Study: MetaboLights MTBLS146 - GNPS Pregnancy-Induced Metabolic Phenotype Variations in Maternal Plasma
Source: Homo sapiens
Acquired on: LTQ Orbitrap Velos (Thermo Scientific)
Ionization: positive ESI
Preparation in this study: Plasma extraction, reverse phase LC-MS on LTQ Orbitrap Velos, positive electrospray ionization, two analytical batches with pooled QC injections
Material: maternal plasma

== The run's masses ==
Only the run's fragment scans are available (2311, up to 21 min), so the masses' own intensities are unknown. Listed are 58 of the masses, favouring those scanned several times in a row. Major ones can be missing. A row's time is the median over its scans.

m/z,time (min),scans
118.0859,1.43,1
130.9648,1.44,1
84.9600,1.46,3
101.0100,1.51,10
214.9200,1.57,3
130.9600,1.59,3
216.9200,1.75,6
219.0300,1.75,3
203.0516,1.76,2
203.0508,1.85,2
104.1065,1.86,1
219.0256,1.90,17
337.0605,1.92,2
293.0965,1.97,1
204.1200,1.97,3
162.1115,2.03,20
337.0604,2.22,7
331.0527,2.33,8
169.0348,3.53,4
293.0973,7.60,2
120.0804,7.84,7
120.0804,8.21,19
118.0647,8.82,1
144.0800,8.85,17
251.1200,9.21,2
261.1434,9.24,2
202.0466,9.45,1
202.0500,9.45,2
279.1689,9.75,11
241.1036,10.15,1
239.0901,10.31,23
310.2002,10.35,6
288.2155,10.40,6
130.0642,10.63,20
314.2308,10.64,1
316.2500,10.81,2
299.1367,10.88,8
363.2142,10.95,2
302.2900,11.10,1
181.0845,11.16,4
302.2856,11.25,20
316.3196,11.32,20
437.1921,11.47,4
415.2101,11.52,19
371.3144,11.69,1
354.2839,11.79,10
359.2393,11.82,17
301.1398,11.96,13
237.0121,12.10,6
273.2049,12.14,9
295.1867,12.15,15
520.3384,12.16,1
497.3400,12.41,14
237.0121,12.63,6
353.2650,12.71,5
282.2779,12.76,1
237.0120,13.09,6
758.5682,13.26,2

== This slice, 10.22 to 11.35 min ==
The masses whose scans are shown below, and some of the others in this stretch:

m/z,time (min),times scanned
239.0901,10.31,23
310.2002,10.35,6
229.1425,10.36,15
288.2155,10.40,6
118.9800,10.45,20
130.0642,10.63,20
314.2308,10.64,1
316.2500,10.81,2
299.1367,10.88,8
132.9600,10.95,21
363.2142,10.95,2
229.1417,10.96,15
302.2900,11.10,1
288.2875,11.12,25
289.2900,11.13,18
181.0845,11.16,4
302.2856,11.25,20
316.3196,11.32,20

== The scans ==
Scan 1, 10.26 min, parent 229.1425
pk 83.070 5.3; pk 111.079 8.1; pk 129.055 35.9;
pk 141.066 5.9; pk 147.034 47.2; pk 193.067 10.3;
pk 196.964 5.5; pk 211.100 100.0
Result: Best ion formula, uncertain: C12H21O4+. This scan alone may not settle the call. Much of the strong signal is not assigned to this ion.

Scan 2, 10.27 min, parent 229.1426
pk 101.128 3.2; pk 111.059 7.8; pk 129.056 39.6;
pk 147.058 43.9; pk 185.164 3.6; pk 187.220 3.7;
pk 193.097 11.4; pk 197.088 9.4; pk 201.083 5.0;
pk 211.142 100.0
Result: Best ion formula, uncertain: C12H21O4+. This scan alone may not settle the call. Much of the strong signal is not assigned to this ion.

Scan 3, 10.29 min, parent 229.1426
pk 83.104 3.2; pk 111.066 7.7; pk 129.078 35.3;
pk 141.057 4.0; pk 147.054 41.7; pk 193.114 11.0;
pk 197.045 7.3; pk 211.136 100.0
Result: Ion C12H21O4+, likely [M+H]+ of C12H20O4; structure open.

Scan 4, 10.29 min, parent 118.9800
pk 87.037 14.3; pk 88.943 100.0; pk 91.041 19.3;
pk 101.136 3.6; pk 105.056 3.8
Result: Reads as inorganic or metal-containing ion. This scan alone may not settle the call.

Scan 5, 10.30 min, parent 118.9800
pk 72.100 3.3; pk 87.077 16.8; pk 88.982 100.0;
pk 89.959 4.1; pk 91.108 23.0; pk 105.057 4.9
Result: Reads as inorganic or metal-containing ion. This scan alone may not settle the call.

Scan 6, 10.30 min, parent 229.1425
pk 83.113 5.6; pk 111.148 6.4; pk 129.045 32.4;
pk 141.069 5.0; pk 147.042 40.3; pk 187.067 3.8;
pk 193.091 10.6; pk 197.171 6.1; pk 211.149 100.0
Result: Best ion formula, uncertain: C12H21O4+. This scan alone may not settle the call. Much of the strong signal is not assigned to this ion.

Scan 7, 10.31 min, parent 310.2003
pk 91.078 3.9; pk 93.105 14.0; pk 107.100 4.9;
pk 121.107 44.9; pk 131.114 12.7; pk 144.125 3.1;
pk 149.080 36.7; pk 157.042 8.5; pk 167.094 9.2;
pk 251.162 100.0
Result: Best ion formula, uncertain: C15H29NNaO4+. Another ion of the same compound would help confirm this.
Peak assignments: m/z 149.080 C6H13O4+

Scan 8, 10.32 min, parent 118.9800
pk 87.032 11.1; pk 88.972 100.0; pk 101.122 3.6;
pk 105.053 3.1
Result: Reads as inorganic or metal-containing ion. This scan alone may not settle the call.

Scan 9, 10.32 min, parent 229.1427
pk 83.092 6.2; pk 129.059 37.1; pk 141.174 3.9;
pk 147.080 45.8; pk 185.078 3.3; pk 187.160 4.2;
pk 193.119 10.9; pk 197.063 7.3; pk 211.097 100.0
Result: Best ion formula, uncertain: C12H21O4+. This scan alone may not settle the call. Much of the strong signal is not assigned to this ion.

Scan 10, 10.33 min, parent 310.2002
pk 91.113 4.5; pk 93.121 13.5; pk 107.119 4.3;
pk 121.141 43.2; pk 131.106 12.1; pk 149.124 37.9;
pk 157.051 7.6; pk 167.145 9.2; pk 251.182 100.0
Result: Best ion formula, uncertain: C15H29NNaO4+. Another ion of the same compound would help confirm this. Much of the strong signal is not assigned to this ion.

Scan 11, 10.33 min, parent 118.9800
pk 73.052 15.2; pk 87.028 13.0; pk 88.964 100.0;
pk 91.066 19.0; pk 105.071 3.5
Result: Reads as inorganic or metal-containing ion. This scan alone may not settle the call.

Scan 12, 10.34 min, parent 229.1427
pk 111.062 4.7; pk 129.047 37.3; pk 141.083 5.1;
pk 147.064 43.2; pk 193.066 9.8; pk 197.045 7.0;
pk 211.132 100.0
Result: Best ion formula, uncertain: C12H21O4+. This scan alone may not settle the call.
Peak assignments: m/z 211.132 C12H19O3+ loss of H2O

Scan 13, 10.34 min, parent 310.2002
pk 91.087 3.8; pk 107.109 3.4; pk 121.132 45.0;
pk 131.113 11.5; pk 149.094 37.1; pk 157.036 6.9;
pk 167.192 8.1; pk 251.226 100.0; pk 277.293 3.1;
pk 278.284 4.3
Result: Best ion formula, uncertain: C15H29NNaO4+. Another ion of the same compound would help confirm this. Much of the strong signal is not assigned to this ion.

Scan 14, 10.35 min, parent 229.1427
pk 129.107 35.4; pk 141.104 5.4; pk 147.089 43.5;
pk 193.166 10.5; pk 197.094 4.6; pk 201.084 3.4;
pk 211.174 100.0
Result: Best ion formula, uncertain: C12H21O4+. This scan alone may not settle the call. Much of the strong signal is not assigned to this ion.

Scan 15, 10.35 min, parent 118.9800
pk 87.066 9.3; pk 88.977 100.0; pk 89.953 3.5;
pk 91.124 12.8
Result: Reads as inorganic or metal-containing ion. This scan alone may not settle the call.

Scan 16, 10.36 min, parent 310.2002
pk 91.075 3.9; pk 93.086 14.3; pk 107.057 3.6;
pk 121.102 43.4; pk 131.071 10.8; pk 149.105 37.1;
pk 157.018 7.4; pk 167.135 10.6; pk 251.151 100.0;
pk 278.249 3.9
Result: Best ion formula, uncertain: C15H29NNaO4+. Another ion of the same compound would help confirm this.
Peak assignments: m/z 121.102 C9H13+; m/z 131.071 C6H11O3+

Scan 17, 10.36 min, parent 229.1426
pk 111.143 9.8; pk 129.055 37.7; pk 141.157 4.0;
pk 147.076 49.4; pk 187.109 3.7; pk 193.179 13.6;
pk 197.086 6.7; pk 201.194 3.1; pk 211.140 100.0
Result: Best ion formula, uncertain: C12H21O4+. This scan alone may not settle the call. Much of the strong signal is not assigned to this ion.

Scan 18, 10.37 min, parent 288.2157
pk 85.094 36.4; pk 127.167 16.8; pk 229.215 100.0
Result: Best ion formula, uncertain: C15H30NO4+. This scan alone may not settle the call.
Peak assignments: m/z 229.215 C14H29O2+ loss of CHNO2

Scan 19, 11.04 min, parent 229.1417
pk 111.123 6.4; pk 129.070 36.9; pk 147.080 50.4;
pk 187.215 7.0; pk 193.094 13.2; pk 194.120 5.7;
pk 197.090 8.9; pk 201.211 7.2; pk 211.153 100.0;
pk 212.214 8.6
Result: Best ion formula, uncertain: C12H21O4+. This scan alone may not settle the call. Much of the strong signal is not assigned to this ion.

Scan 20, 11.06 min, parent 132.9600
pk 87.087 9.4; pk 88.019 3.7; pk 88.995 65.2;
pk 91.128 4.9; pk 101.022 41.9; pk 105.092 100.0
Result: Reads as inorganic or metal-containing ion. This scan alone may not settle the call.

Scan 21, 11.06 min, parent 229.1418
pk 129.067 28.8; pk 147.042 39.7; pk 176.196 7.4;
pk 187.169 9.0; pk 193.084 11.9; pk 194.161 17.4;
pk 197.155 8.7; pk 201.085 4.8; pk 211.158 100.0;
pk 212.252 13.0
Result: Best ion formula, uncertain: C12H21O4+. This scan alone may not settle the call. Much of the strong signal is not assigned to this ion.

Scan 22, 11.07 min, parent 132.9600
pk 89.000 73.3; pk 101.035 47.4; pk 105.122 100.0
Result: Reads as inorganic or metal-containing ion. This scan alone may not settle the call.

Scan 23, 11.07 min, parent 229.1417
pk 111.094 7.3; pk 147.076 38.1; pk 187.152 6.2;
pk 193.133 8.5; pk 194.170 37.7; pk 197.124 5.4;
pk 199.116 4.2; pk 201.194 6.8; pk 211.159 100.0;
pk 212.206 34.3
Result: Best ion formula, uncertain: C12H21O4+. This scan alone may not settle the call. Much of the strong signal is not assigned to this ion.

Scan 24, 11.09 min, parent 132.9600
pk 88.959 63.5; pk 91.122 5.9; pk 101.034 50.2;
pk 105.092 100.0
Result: Reads as inorganic or metal-containing ion. This scan alone may not settle the call.

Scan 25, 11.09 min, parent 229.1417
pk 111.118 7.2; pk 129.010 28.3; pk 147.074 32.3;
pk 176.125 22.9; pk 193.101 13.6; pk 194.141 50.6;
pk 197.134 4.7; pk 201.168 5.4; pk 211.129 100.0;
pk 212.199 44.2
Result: Best ion formula, uncertain: C12H21O4+. This scan alone may not settle the call. Much of the strong signal is not assigned to this ion.

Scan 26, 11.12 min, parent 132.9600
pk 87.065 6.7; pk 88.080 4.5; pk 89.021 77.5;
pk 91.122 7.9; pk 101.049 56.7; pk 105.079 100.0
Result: Reads as inorganic or metal-containing ion. This scan alone may not settle the call.

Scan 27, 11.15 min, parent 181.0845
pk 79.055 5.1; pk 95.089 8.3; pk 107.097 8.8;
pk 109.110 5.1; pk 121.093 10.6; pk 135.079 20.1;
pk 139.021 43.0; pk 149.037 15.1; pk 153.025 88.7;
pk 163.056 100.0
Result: Best ion formula, uncertain: C10H13O3+. This scan alone may not settle the call. Much of the strong signal is not assigned to this ion.

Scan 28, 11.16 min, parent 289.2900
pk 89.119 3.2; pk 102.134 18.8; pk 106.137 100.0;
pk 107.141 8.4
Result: Best ion formula, uncertain: C17H38NO2+. The selected precursor is its M+1 isotope peak.

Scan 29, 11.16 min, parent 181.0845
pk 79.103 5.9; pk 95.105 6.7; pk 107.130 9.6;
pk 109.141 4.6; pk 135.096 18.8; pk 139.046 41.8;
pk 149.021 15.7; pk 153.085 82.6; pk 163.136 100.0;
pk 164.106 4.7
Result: Best ion formula, uncertain: C10H13O3+. This scan alone may not settle the call. Much of the strong signal is not assigned to this ion.

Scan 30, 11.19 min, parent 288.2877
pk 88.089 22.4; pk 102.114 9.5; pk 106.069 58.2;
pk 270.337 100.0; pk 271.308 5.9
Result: Best ion formula, uncertain: C17H38NO2+. This scan alone may not settle the call. Much of the strong signal is not assigned to this ion.

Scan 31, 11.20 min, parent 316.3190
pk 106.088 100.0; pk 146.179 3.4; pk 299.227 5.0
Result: Best ion formula, uncertain: C19H42NO2+. This scan alone may not settle the call. Much of the strong signal is not assigned to this ion.

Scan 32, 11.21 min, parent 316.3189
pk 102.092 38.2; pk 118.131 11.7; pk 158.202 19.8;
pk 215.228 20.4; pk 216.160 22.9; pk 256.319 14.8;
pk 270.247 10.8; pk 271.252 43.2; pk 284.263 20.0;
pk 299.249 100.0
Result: Best ion formula, uncertain: C19H42NO2+. This scan alone may not settle the call. Much of the strong signal is not assigned to this ion.

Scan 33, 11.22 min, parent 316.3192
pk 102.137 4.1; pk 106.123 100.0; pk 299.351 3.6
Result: Best ion formula, uncertain: C19H42NO2+. This scan alone may not settle the call. Much of the strong signal is not assigned to this ion.

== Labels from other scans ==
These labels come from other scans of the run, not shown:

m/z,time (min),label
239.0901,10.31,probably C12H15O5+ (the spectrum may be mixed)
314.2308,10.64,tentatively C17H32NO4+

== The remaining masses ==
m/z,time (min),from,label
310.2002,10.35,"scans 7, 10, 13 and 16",tentatively C15H29NNaO4+
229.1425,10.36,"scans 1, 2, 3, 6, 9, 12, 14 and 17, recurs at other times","probably C12H20O4 [M+H]+ (perhaps background, or a peak's tail)"
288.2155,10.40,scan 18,tentatively C15H30NO4+
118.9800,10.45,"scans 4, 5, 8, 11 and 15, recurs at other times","probably an inorganic or metal-containing ion (perhaps background, or a peak's tail)"
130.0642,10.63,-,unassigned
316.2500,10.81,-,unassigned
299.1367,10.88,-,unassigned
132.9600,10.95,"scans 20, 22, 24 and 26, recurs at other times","probably an inorganic or metal-containing ion (perhaps background, or a peak's tail)"
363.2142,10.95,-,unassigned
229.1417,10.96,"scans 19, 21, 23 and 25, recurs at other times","tentatively C12H21O4+ (the spectrum may be mixed) (perhaps background, or a peak's tail)"
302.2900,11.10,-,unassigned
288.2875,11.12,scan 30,tentatively C17H38NO2+ (the spectrum may be mixed)
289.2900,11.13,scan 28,perhaps an isotope peak of C17H38NO2+
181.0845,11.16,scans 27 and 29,tentatively C10H13O3+ (the spectrum may be mixed)
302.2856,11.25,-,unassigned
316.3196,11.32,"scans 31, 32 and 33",tentatively C19H42NO2+ (the spectrum may be mixed)